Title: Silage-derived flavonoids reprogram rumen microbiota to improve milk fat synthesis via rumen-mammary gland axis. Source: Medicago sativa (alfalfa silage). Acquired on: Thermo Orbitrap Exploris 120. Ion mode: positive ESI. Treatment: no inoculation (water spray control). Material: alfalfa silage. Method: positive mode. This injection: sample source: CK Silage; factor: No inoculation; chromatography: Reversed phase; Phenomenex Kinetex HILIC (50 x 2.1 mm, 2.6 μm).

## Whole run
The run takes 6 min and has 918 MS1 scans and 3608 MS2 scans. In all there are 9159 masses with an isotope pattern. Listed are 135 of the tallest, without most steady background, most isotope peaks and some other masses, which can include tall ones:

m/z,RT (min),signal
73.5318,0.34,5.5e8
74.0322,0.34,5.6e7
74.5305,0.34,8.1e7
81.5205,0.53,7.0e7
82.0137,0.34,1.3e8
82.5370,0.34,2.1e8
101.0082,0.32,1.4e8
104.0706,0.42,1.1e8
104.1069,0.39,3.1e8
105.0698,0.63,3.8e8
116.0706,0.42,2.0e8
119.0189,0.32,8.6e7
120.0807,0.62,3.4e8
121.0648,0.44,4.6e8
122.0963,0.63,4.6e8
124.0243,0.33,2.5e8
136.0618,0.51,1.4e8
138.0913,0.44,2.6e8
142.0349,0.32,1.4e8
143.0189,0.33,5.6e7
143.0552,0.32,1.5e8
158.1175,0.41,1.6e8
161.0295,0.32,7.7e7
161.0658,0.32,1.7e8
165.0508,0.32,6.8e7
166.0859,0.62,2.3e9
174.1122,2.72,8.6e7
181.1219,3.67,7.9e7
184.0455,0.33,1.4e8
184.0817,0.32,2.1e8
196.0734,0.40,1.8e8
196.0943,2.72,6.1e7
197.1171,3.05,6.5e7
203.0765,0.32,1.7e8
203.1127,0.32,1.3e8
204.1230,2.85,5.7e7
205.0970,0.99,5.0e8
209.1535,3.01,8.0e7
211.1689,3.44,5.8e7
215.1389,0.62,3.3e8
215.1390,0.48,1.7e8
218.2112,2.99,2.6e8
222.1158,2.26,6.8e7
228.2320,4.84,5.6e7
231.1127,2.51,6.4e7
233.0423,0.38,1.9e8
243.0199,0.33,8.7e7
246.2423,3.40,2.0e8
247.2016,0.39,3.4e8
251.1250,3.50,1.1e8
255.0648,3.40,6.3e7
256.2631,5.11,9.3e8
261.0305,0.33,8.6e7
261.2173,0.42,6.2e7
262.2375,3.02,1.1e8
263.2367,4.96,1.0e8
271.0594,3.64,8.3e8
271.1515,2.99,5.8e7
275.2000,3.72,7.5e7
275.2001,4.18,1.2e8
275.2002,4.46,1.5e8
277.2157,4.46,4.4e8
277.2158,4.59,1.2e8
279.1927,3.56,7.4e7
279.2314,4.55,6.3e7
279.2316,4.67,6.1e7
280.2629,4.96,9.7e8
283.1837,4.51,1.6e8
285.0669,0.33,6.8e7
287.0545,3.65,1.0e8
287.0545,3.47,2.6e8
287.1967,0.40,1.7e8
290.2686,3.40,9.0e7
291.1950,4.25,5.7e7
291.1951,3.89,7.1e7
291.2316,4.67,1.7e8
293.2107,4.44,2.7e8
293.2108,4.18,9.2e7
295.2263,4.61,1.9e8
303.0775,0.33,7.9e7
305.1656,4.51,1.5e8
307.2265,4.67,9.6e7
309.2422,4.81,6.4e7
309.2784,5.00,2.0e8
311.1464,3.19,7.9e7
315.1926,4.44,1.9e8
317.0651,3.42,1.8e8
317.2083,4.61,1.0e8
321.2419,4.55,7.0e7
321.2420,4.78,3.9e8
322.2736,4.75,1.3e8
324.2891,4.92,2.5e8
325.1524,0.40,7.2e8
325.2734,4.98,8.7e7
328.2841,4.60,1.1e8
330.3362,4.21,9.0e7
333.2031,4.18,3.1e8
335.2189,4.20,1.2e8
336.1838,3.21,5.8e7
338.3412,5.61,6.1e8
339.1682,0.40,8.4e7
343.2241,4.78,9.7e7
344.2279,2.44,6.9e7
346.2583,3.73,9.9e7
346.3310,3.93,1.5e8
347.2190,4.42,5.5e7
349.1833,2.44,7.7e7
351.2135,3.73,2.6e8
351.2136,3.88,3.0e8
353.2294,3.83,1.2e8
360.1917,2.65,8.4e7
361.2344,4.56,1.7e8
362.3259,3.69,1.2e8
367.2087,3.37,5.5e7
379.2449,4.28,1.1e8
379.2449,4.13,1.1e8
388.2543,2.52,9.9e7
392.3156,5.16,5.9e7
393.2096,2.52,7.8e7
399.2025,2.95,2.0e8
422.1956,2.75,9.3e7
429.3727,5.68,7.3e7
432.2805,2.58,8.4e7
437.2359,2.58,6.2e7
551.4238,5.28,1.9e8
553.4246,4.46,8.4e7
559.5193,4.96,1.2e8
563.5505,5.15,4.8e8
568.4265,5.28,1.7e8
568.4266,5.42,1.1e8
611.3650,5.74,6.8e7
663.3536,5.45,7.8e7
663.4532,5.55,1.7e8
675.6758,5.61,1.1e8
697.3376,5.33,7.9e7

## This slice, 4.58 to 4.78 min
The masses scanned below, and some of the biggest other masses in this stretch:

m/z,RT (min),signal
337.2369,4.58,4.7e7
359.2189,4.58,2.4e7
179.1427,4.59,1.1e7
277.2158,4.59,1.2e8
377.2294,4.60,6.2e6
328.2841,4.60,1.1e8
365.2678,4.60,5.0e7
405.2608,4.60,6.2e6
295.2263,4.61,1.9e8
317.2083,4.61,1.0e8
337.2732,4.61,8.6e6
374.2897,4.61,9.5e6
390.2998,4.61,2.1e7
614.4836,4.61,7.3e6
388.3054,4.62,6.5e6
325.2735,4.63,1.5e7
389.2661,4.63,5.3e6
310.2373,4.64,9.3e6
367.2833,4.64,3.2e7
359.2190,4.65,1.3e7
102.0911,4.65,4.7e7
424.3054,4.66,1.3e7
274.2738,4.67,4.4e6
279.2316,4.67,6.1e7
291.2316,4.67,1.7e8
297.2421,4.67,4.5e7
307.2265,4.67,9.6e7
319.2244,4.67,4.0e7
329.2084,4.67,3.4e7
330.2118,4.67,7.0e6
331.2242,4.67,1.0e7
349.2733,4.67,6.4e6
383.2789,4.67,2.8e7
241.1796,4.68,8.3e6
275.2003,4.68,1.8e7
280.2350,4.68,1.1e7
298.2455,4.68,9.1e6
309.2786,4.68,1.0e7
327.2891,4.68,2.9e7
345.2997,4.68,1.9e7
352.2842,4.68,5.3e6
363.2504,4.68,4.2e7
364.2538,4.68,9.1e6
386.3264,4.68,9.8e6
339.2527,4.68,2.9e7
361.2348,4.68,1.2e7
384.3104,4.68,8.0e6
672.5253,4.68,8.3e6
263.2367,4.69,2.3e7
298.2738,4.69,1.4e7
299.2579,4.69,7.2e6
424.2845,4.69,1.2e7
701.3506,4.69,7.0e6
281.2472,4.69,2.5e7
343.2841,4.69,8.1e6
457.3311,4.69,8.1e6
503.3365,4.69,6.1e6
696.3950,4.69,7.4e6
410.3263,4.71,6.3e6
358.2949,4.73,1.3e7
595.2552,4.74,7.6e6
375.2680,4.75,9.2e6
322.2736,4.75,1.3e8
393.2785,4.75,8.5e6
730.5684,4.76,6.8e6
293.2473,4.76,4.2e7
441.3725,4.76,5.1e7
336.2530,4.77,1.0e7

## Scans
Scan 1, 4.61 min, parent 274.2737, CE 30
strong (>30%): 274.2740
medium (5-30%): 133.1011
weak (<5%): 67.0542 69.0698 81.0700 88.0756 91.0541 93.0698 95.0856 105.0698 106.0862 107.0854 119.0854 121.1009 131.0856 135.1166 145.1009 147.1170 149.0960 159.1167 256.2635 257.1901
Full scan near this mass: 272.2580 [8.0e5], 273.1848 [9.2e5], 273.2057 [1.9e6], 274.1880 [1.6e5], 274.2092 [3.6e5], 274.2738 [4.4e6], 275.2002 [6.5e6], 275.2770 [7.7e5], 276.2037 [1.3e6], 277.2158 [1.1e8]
The ion is C16H36NO2+.

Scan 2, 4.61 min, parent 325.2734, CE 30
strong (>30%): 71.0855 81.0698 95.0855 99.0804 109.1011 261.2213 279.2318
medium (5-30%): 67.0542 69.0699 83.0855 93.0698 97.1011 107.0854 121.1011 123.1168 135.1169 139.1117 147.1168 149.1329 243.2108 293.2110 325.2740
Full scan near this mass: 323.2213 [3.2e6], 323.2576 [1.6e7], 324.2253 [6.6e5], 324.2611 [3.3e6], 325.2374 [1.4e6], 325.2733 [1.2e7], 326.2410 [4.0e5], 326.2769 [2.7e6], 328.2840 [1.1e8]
Ion C20H37O3+, likely [M+H]+ of C20H36O3; structure open. Class: Fatty Acyls.
Assigned peaks: 325.2740: C20H37O3+ (precursor) | 279.2318: C18H31O2+ (C2H6O lost) | 261.2213: C18H29O+ | 243.2108: C18H27+ | 149.1329: C11H17+ | 147.1168: C11H15+ | 139.1117: C9H15O+ | 135.1169: C10H15+ | 123.1168: C9H15+ | 121.1011: C9H13+ | 109.1011: C8H13+ | 107.0854: C8H11+ | 99.0804: C6H11O+ | 97.1011: C7H13+ | 95.0855: C7H11+ | 93.0698: C7H9+ | 83.0855: C6H11+ | 81.0698: C6H9+ | 71.0855: C5H11+ | 69.0699: C5H9+ | 67.0542: C5H7+

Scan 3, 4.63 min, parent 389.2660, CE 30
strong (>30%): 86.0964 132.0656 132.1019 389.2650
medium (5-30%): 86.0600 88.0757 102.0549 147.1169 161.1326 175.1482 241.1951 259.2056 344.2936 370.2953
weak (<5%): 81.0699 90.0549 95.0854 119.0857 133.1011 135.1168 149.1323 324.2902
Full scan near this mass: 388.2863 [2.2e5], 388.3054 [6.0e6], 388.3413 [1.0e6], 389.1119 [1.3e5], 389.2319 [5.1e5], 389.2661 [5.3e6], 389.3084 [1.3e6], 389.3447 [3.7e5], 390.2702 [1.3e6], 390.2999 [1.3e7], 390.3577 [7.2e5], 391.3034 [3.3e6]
Low-mass fragments fit 161.1326 C12H17+, 149.1323 C11H17+, 147.1169 C11H15+, 135.1168 C10H15+, 133.1011 C10H13+, 132.1019 C6H14NO2+, 132.0656 C5H10NO3+, 119.0857 C9H11+, 102.0549 C4H8NO2+, 95.0854 C7H11+, 90.0549 C3H8NO2+, 88.0757 C4H10NO+, 86.0964 C5H12N+, 86.0600 C4H8NO+, 81.0699 C6H9+.

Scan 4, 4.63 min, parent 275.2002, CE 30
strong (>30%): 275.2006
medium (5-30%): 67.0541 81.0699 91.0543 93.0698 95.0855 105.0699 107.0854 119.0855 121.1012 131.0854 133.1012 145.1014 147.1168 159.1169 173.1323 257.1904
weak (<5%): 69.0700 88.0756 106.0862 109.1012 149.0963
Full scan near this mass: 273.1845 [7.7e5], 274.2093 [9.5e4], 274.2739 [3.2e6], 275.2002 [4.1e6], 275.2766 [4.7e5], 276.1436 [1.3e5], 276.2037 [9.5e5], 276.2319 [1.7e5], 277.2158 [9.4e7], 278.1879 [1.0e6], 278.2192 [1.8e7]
The ion is best explained as C18H27O2+.
Assigned peaks: 275.2006: C18H27O2+ (precursor) | 257.1904: C18H25O+ (H2O lost) | 173.1323: C13H17+ | 159.1169: C12H15+ | 149.0963: C10H13O+ | 147.1168: C11H15+ | 145.1014: C11H13+ | 133.1012: C10H13+ | 131.0854: C10H11+ | 121.1012: C9H13+ | 119.0855: C9H11+ | 109.1012: C8H13+ | 107.0854: C8H11+ | 105.0699: C8H9+ | 95.0855: C7H11+ | 93.0698: C7H9+ | 91.0543: C7H7+ | 81.0699: C6H9+ | 69.0700: C5H9+ | 67.0541: C5H7+

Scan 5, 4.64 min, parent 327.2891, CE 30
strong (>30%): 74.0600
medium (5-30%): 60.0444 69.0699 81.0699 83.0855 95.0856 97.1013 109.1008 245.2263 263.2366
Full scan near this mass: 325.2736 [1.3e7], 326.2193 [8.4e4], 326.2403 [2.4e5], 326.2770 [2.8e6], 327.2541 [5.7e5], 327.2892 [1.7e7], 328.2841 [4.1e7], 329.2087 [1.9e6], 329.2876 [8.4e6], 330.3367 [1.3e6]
The ion is C20H39O3+. Much of the strong signal is not assigned to this ion.

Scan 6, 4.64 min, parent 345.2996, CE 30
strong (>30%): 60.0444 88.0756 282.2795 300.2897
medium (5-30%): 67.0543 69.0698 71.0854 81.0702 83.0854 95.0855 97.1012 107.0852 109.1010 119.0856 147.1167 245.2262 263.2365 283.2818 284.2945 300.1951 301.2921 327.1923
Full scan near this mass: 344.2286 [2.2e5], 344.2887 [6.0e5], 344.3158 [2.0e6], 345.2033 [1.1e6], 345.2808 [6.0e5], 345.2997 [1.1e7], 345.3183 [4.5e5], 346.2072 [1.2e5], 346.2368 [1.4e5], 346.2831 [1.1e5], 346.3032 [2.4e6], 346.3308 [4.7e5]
Tentative composition C20H41O4+. This ion alone may not settle the call.

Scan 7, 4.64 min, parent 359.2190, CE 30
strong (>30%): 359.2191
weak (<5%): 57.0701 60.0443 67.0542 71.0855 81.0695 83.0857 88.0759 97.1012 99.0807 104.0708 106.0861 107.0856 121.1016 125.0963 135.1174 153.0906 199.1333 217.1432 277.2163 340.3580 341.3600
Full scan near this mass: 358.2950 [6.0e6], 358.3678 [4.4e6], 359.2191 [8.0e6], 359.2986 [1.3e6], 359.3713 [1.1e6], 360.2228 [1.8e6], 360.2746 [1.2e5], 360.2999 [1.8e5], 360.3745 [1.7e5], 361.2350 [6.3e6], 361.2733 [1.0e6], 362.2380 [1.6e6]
Low-mass fragments fit 135.1174 C10H15+, 125.0963 C8H13O+, 121.1016 C9H13+, 107.0856 C8H11+, 106.0861 C4H12NO2+, 104.0708 C4H10NO2+, 99.0807 C6H11O+, 97.1012 C7H13+, 88.0759 C4H10NO+, 83.0857 C6H11+, 81.0695 C6H9+, 71.0855 C5H11+, 67.0542 C5H7+, 60.0443 C2H6NO+, 57.0701 C4H9+.

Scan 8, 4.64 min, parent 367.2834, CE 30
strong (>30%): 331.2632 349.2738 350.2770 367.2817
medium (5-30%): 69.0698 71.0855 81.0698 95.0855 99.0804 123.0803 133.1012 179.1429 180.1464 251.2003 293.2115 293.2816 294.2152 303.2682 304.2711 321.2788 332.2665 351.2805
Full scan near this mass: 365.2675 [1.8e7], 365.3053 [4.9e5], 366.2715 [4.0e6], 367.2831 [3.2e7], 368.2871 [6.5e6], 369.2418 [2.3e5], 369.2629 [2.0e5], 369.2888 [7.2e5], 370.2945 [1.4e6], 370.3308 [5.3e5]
Precursor loses H2O to 349.2738, 2 H2O to 331.2632, CH2O2 + H2O to 303.2682. Low-mass fragments fit 133.1012 C10H13+, 123.0803 C8H11O+, 99.0804 C6H11O+, 95.0855 C7H11+, 81.0698 C6H9+, 71.0855 C5H11+, 69.0698 C5H9+.

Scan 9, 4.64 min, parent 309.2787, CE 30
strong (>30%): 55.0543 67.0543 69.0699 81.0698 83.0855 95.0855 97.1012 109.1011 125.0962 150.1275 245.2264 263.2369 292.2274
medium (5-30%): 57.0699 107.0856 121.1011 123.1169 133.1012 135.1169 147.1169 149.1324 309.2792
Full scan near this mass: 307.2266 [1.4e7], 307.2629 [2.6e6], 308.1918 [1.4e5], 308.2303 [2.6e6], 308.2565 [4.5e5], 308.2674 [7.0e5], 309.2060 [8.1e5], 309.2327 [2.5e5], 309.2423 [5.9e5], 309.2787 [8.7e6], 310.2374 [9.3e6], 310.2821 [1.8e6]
The ion is C20H37O2+.
Assigned peaks: 309.2792: C20H37O2+ (precursor) | 263.2369: C18H31O+ (C2H6O lost) | 245.2264: C18H29+ | 149.1324: C11H17+ | 147.1169: C11H15+ | 135.1169: C10H15+ | 133.1012: C10H13+ | 125.0962: C8H13O+ | 123.1169: C9H15+ | 121.1011: C9H13+ | 109.1011: C8H13+ | 107.0856: C8H11+ | 97.1012: C7H13+ | 95.0855: C7H11+ | 83.0855: C6H11+ | 81.0698: C6H9+ | 69.0699: C5H9+ | 67.0543: C5H7+ | 57.0699: C4H9+ | 55.0543: C4H7+

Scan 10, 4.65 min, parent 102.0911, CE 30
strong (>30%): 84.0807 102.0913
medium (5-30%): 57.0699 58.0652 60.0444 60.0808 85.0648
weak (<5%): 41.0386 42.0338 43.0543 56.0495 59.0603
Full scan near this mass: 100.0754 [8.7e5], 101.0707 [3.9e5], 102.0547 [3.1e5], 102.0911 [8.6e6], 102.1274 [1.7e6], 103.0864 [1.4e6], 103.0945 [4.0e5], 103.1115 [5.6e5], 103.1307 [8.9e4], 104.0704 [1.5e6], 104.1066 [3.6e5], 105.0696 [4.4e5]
The ion is C5H12NO+.
Assigned peaks: 102.0913: C5H12NO+ (precursor) | 85.0648: C5H9O+ (NH3 lost) | 84.0807: C5H10N+ (H2O lost) | 60.0808: C3H10N+ (C2H2O lost) | 60.0444: C2H6NO+ (C3H6 lost) | 58.0652: C3H8N+ (C2H4O lost) | 57.0699: C4H9+ (CH3NO lost) | 56.0495: C3H6N+ (C2H6O lost) | 43.0543: C3H7+ (C2H5NO lost) | 42.0338: C2H4N+ (C3H8O lost) | 41.0386: C3H5+ (C2H7NO lost)

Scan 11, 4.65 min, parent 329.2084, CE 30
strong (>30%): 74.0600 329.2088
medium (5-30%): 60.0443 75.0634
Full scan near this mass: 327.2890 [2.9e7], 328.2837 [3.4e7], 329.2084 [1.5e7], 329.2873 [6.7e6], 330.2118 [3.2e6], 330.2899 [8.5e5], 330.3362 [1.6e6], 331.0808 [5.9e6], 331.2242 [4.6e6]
The ion is C19H30NaO3+. This ion alone may not settle the call. Much of the strong signal is not assigned to this ion.

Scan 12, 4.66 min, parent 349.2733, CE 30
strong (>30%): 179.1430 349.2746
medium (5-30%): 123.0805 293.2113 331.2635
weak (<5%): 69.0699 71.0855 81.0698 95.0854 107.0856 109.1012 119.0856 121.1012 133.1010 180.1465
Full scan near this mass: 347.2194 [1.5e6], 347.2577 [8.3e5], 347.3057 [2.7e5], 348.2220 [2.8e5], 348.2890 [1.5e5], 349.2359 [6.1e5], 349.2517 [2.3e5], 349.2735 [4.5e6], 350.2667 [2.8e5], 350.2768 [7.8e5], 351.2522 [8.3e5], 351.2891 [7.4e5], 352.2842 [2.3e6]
Ion C22H37O3+, likely [M+H]+ of C22H36O3; structure open.
Assigned peaks: 349.2746: C22H37O3+ (precursor) | 331.2635: C22H35O2+ (H2O lost) | 293.2113: C18H29O3+ (C4H8 lost) | 179.1430: C12H19O+ | 133.1010: C10H13+ | 123.0805: C8H11O+ | 121.1012: C9H13+ | 119.0856: C9H11+ | 109.1012: C8H13+ | 107.0856: C8H11+ | 95.0854: C7H11+ | 81.0698: C6H9+ | 71.0855: C5H11+ | 69.0699: C5H9+
Possible structures for C22H36O3 [M+H]+ (probability): 12,15-Epoxy-13,14-dimethyleicosa-10,12,14-trienoic acid, CCCCCc1oc(C=CCCCCCCCCC(=O)O)c(C)c1C: 0.38 | other: 0.62

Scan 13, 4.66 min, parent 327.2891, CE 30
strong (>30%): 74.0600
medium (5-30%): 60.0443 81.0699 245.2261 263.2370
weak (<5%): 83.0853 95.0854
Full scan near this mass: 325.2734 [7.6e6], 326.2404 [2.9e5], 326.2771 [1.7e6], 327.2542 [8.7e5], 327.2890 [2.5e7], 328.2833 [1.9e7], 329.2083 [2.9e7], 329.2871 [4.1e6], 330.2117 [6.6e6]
The ion is C20H39O3+. Much of the strong signal is not assigned to this ion.

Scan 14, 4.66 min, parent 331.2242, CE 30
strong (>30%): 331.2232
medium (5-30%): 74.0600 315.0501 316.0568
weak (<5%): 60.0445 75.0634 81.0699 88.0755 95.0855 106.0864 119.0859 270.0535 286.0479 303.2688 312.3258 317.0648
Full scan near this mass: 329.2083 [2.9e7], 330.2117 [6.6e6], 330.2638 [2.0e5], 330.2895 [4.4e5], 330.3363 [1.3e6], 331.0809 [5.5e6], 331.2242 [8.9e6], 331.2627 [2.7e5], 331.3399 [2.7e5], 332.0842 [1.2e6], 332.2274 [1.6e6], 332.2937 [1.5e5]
The ion is C19H32NaO3+. This ion alone may not settle the call.

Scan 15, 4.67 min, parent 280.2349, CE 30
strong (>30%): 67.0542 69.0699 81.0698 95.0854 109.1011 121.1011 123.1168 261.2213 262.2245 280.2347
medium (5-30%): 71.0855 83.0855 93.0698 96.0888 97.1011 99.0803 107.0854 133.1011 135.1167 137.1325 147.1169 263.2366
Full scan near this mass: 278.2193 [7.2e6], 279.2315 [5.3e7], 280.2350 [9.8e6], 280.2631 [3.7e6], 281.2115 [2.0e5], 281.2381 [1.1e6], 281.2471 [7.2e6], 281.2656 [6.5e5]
The ion is C18H31O2+. Class: Fatty Acyls. The selected precursor is its M+1 isotope peak.

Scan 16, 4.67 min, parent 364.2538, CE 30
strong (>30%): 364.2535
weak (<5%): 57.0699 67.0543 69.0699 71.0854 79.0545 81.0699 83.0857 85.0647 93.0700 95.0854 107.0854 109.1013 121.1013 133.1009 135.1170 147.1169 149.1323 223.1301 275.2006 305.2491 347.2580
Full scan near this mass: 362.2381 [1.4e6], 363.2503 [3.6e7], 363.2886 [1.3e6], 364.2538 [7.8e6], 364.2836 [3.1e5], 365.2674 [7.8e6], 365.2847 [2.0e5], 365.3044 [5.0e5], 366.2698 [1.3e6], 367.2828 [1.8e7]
Low-mass fragments fit 149.1323 C11H17+, 147.1169 C11H15+, 135.1170 C10H15+, 133.1009 C10H13+, 121.1013 C9H13+, 109.1013 C8H13+, 107.0854 C8H11+, 95.0854 C7H11+, 93.0700 C7H9+, 85.0647 C5H9O+, 83.0857 C6H11+, 81.0699 C6H9+, 79.0545 C6H7+, 71.0854 C5H11+, 69.0699 C5H9+, 67.0543 C5H7+, 57.0699 C4H9+.

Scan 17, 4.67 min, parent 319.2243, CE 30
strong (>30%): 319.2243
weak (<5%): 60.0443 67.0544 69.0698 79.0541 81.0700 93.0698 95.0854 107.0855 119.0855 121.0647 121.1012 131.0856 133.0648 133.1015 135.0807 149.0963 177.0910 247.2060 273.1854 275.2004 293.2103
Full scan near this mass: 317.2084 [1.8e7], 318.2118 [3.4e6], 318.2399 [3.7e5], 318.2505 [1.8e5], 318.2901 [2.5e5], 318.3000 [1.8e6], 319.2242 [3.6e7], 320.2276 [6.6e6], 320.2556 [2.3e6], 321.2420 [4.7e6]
The ion is C18H32NaO3+. This ion alone may not settle the call.
Assigned peaks: 319.2243: C18H32NaO3+ (precursor) | 247.2060: C17H27O+ | 149.0963: C10H13O+ | 135.0807: C9H11O+ | 133.1015: C10H13+ | 133.0648: C9H9O+ | 131.0856: C10H11+ | 121.1012: C9H13+ | 121.0647: C8H9O+ | 119.0855: C9H11+ | 107.0855: C8H11+ | 95.0854: C7H11+ | 93.0698: C7H9+ | 81.0700: C6H9+ | 79.0541: C6H7+ | 69.0698: C5H9+ | 67.0544: C5H7+

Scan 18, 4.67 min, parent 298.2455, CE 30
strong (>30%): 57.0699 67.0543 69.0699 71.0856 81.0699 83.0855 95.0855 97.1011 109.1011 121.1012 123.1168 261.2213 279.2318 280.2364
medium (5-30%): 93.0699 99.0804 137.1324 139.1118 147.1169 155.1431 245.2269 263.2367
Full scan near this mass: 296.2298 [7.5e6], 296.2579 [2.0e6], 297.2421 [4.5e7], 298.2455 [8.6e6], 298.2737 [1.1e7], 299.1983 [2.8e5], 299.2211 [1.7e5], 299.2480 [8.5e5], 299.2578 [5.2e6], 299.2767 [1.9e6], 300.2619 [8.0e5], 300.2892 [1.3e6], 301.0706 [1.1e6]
The ion is C18H33O3+. The selected precursor is its M+1 isotope peak. The spectrum may be mixed.

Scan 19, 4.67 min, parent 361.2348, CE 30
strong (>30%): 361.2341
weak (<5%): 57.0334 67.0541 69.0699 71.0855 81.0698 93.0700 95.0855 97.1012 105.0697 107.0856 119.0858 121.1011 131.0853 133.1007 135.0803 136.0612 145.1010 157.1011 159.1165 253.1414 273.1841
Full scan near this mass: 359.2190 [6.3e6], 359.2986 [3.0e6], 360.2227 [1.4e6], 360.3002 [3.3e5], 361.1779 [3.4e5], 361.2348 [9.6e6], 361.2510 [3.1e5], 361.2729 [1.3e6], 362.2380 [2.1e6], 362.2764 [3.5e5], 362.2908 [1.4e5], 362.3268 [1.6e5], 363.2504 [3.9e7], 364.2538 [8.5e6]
The ion is C20H34NaO4+. This scan alone may not settle the call.
Assigned peaks: 361.2341: C20H34NaO4+ (precursor) | 273.1841: C18H25O2+ | 253.1414: C12H22NaO4+ | 159.1165: C12H15+ | 157.1011: C12H13+ | 145.1010: C11H13+ | 135.0803: C9H11O+ | 133.1007: C10H13+ | 131.0853: C10H11+ | 121.1011: C9H13+ | 119.0858: C9H11+ | 107.0856: C8H11+ | 105.0697: C8H9+ | 97.1012: C7H13+ | 95.0855: C7H11+ | 93.0700: C7H9+ | 81.0698: C6H9+ | 71.0855: C5H11+ | 69.0699: C5H9+ | 67.0541: C5H7+ | 57.0334: C3H5O+

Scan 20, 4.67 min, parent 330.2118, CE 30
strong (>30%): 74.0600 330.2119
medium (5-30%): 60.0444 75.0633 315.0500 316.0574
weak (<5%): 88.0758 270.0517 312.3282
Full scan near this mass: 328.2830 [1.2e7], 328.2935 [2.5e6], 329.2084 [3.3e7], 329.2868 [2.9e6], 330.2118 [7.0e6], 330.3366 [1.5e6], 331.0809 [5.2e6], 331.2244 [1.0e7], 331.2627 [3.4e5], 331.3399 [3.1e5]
Low-mass fragments fit 74.0600 C3H8NO+, 60.0444 C2H6NO+.

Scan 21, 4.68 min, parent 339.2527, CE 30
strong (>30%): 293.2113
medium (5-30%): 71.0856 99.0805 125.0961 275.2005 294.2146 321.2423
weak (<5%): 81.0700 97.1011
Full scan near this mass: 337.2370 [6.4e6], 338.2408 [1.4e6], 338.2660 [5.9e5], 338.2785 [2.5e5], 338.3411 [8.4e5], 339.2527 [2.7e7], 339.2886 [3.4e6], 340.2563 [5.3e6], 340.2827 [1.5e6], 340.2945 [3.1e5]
Tentatively the lipid FA 18:3;O2 ethyl ester (C20H34O4, [M+H]+).
Assigned peaks: 321.2423: C20H33O3+ (H2O lost) | 293.2113: C18H29O3+ (C2H6O lost) | 275.2005: C18H27O2+ | 125.0961: C8H13O+ | 99.0805: C6H11O+ | 97.1011: C7H13+ | 81.0700: C6H9+ | 71.0856: C5H11+

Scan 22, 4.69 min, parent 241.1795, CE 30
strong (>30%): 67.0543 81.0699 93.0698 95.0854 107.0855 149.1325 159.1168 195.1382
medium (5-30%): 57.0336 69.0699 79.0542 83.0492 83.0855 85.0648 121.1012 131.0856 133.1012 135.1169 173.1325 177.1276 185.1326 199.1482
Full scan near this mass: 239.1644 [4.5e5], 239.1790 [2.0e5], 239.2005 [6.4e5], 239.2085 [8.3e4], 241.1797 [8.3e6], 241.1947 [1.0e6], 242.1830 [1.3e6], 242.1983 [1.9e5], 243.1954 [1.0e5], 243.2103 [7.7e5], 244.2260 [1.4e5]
Tentatively the lipid FA 12:2;O ethyl ester (C14H24O3, [M+H]+).
Assigned peaks: 195.1382: C12H19O2+ (C2H6O lost) | 177.1276: C12H17O+ | 173.1325: C13H17+ | 159.1168: C12H15+ | 149.1325: C11H17+ (C3H8O3 lost) | 135.1169: C10H15+ | 131.0856: C10H11+ | 121.1012: C9H13+ | 107.0855: C8H11+ | 95.0854: C7H11+ | 93.0698: C7H9+ | 85.0648: C5H9O+ | 83.0855: C6H11+ | 83.0492: C5H7O+ | 81.0699: C6H9+ | 79.0542: C6H7+ | 69.0699: C5H9+ | 67.0543: C5H7+ | 57.0336: C3H5O+

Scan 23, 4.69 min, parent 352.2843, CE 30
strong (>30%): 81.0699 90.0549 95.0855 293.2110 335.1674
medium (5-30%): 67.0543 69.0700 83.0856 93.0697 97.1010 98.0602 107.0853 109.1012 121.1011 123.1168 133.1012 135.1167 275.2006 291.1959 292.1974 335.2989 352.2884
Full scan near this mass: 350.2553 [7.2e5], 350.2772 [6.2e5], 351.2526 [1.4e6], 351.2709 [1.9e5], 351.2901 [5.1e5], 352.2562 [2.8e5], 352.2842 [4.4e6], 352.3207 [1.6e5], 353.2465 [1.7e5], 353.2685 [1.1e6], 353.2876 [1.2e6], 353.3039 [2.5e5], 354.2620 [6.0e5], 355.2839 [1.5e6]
Tentatively the lipid FA 18:2 amide of alanine (C21H37NO3, [M+H]+).
Assigned peaks: 352.2884: C21H38NO3+ (precursor) | 293.2110: C18H29O3+ (C3H9N lost) | 275.2006: C18H27O2+ | 135.1167: C10H15+ | 133.1012: C10H13+ | 123.1168: C9H15+ | 121.1011: C9H13+ | 109.1012: C8H13+ | 107.0853: C8H11+ | 98.0602: C5H8NO+ | 97.1010: C7H13+ | 95.0855: C7H11+ | 93.0697: C7H9+ | 90.0549: C3H8NO2+ | 83.0856: C6H11+ | 81.0699: C6H9+ | 69.0700: C5H9+ | 67.0543: C5H7+

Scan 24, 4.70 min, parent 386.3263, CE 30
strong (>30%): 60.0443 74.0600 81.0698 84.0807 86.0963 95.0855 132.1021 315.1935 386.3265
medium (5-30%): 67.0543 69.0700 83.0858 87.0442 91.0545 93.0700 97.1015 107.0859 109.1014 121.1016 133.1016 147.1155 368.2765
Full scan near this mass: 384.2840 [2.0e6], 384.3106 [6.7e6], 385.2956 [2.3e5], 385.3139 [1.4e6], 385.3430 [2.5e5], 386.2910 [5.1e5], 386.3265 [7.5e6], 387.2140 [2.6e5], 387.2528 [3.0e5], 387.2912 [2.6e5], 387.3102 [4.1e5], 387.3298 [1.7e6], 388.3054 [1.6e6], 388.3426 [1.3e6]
Tentative composition C22H44NO4+.
Assigned peaks: 386.3265: C22H44NO4+ (precursor) | 133.1016: C10H13+ | 132.1021: C6H14NO2+ | 121.1016: C9H13+ | 109.1014: C8H13+ | 107.0859: C8H11+ | 97.1015: C7H13+ | 95.0855: C7H11+ | 93.0700: C7H9+ | 91.0545: C7H7+ | 87.0442: C4H7O2+ | 86.0963: C5H12N+ | 84.0807: C5H10N+ | 83.0858: C6H11+ | 81.0698: C6H9+ | 74.0600: C3H8NO+ | 69.0700: C5H9+ | 67.0543: C5H7+ | 60.0443: C2H6NO+

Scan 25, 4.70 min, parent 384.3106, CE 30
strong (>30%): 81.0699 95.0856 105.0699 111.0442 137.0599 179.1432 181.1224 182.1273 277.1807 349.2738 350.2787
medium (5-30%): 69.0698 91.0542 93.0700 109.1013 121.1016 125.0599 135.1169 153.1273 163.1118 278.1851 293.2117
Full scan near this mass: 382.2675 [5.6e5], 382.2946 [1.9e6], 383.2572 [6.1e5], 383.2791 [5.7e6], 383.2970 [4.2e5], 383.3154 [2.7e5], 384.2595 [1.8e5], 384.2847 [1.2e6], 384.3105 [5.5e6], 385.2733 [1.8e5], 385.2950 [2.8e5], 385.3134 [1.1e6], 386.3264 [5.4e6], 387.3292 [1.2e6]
Ion C22H42NO4+, likely [M+NH4]+ of C22H38O4; structure open.
Assigned peaks: 349.2738: C22H37O3+ (H2O + NH3 lost) | 181.1224: C11H17O2+ | 179.1432: C12H19O+ | 163.1118: C11H15O+ | 153.1273: C10H17O+ | 137.0599: C8H9O2+ | 135.1169: C10H15+ | 125.0599: C7H9O2+ | 121.1016: C9H13+ | 111.0442: C6H7O2+ | 109.1013: C8H13+ | 105.0699: C8H9+ | 95.0856: C7H11+ | 93.0700: C7H9+ | 91.0542: C7H7+ | 81.0699: C6H9+ | 69.0698: C5H9+

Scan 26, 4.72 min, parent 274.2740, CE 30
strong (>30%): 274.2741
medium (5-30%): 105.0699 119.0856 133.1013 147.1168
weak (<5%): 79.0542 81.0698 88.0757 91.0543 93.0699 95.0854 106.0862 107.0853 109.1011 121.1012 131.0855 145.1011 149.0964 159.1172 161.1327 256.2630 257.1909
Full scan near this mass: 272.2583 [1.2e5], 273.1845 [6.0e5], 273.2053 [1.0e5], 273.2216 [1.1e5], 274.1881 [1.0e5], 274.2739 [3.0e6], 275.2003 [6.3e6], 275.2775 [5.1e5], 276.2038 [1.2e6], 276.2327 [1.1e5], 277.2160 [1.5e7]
The ion is C16H36NO2+.

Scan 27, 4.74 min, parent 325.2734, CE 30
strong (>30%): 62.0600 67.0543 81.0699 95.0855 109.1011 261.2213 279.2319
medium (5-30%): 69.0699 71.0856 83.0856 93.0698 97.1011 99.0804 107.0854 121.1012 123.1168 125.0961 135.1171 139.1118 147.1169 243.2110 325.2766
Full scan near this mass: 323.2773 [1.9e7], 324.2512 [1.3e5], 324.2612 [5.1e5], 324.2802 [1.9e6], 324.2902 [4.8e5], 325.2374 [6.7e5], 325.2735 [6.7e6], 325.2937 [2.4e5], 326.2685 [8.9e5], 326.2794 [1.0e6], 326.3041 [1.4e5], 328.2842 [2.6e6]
Ion C20H37O3+, likely [M+H]+ of C20H36O3; structure open. Class: Fatty Acyls.
Assigned peaks: 325.2766: C20H37O3+ (precursor) | 279.2319: C18H31O2+ (C2H6O lost) | 261.2213: C18H29O+ | 243.2110: C18H27+ | 147.1169: C11H15+ | 139.1118: C9H15O+ | 135.1171: C10H15+ | 125.0961: C8H13O+ | 123.1168: C9H15+ | 121.1012: C9H13+ | 109.1011: C8H13+ | 107.0854: C8H11+ | 99.0804: C6H11O+ | 97.1011: C7H13+ | 95.0855: C7H11+ | 93.0698: C7H9+ | 83.0856: C6H11+ | 81.0699: C6H9+ | 71.0856: C5H11+ | 69.0699: C5H9+ | 67.0543: C5H7+

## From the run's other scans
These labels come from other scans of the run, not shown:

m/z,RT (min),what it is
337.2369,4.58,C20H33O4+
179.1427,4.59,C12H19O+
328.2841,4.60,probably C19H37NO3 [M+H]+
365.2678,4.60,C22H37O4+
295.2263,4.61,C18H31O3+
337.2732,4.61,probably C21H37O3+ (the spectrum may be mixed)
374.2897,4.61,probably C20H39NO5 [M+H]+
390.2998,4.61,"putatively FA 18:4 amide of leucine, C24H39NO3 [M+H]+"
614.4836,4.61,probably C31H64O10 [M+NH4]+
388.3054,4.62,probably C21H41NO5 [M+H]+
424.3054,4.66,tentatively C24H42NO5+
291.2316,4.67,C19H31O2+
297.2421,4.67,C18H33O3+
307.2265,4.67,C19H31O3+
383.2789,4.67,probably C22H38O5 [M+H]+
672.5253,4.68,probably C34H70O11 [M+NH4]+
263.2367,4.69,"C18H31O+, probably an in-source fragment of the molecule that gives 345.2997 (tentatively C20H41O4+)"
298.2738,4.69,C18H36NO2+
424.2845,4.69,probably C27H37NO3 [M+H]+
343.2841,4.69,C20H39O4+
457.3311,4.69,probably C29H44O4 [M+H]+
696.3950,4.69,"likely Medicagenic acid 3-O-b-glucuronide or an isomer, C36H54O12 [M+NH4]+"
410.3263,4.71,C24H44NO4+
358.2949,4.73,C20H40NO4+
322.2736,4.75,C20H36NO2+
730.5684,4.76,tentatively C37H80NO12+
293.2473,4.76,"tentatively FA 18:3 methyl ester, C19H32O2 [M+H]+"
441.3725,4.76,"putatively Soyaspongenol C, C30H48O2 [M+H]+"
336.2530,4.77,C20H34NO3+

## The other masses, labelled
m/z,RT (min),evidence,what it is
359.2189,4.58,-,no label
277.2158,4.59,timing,probably [M+H-H2O]+ of the molecule that gives 295.2263 (C18H30O3)
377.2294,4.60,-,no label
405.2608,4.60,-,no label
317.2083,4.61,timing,probably [M+Na]+ of the molecule that gives 295.2263 (C18H30O3)
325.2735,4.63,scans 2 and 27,probably C20H36O3 [M+H]+
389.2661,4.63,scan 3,no label
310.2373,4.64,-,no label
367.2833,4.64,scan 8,no label
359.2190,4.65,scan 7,no label
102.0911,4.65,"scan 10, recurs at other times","C5H12NO+ (perhaps background, or a peak's tail)"
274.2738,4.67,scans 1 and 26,probably C16H36NO2+
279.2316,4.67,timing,probably [M+H-H2O]+ of the molecule that gives 297.2421 (C18H32O3)
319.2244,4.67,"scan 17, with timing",probably [M+Na]+ of the molecule that gives 297.2421 (C18H32O3)
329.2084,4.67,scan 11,probably C19H30NaO3+ (the spectrum may be mixed)
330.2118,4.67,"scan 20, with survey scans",probably an isotope peak of 329.2084
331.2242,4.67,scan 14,probably C19H32NaO3+
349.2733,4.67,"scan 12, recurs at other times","probably C22H36O3 [M+H]+ (perhaps background, or a peak's tail)"
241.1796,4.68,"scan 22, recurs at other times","tentatively FA 12:2;O ethyl ester, C14H24O3 [M+H]+ (perhaps background, or a peak's tail)"
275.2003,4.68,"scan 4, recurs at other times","C18H27O2+ (perhaps background, or a peak's tail)"
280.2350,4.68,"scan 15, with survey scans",probably an isotope peak of 279.2316
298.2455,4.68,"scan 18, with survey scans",probably an isotope peak of 297.2421
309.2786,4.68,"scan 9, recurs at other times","C20H37O2+ (perhaps background, or a peak's tail)"
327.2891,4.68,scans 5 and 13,probably C20H39O3+ (the spectrum may be mixed)
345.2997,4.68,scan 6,tentatively C20H41O4+
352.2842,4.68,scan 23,"tentatively FA 18:2 amide of alanine, C21H37NO3 [M+H]+"
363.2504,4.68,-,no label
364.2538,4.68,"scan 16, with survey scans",probably an isotope peak of 363.2504
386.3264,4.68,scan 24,tentatively C22H44NO4+
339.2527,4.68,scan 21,"tentatively FA 18:3;O2 ethyl ester, C20H34O4 [M+H]+"
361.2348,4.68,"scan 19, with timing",probably [M+Na]+ of the molecule that gives 339.2527 (tentatively FA 18:3;O2 ethyl ester)
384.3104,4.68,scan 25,probably C22H38O4 [M+NH4]+
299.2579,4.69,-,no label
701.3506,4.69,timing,probably [M+Na]+ of the molecule that gives 696.3950 (likely Medicagenic acid 3-O-b-glucuronide or an isomer)
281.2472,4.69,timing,probably [M+H]+ of the molecule that gives 298.2738 (C18H32O2)
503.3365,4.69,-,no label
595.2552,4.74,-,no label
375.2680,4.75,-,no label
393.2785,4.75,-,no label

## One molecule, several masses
- At 4.61 min, 3 masses probably come from one molecule, C18H30O3: 295.2263 [M+H]+, 317.2083 [M+Na]+ and 277.2158 [M+H-H2O]+.
- At 4.67 min, 3 masses probably come from one molecule, C18H32O3: 297.2421 [M+H]+, 319.2244 [M+Na]+ and 279.2316 [M+H-H2O]+.
- At 4.68 min, 2 masses probably come from one molecule, tentatively FA 18:3;O2 ethyl ester (C20H34O4): 339.2527 [M+H]+ and 361.2348 [M+Na]+.
- At 4.69 min, 2 masses probably come from one molecule, C18H32O2: 298.2738 [M+NH4]+ and 281.2472 [M+H]+.
- At 4.69 min, 2 masses probably come from one molecule, likely Medicagenic acid 3-O-b-glucuronide or an isomer (C36H54O12): 696.3950 [M+NH4]+ and 701.3506 [M+Na]+.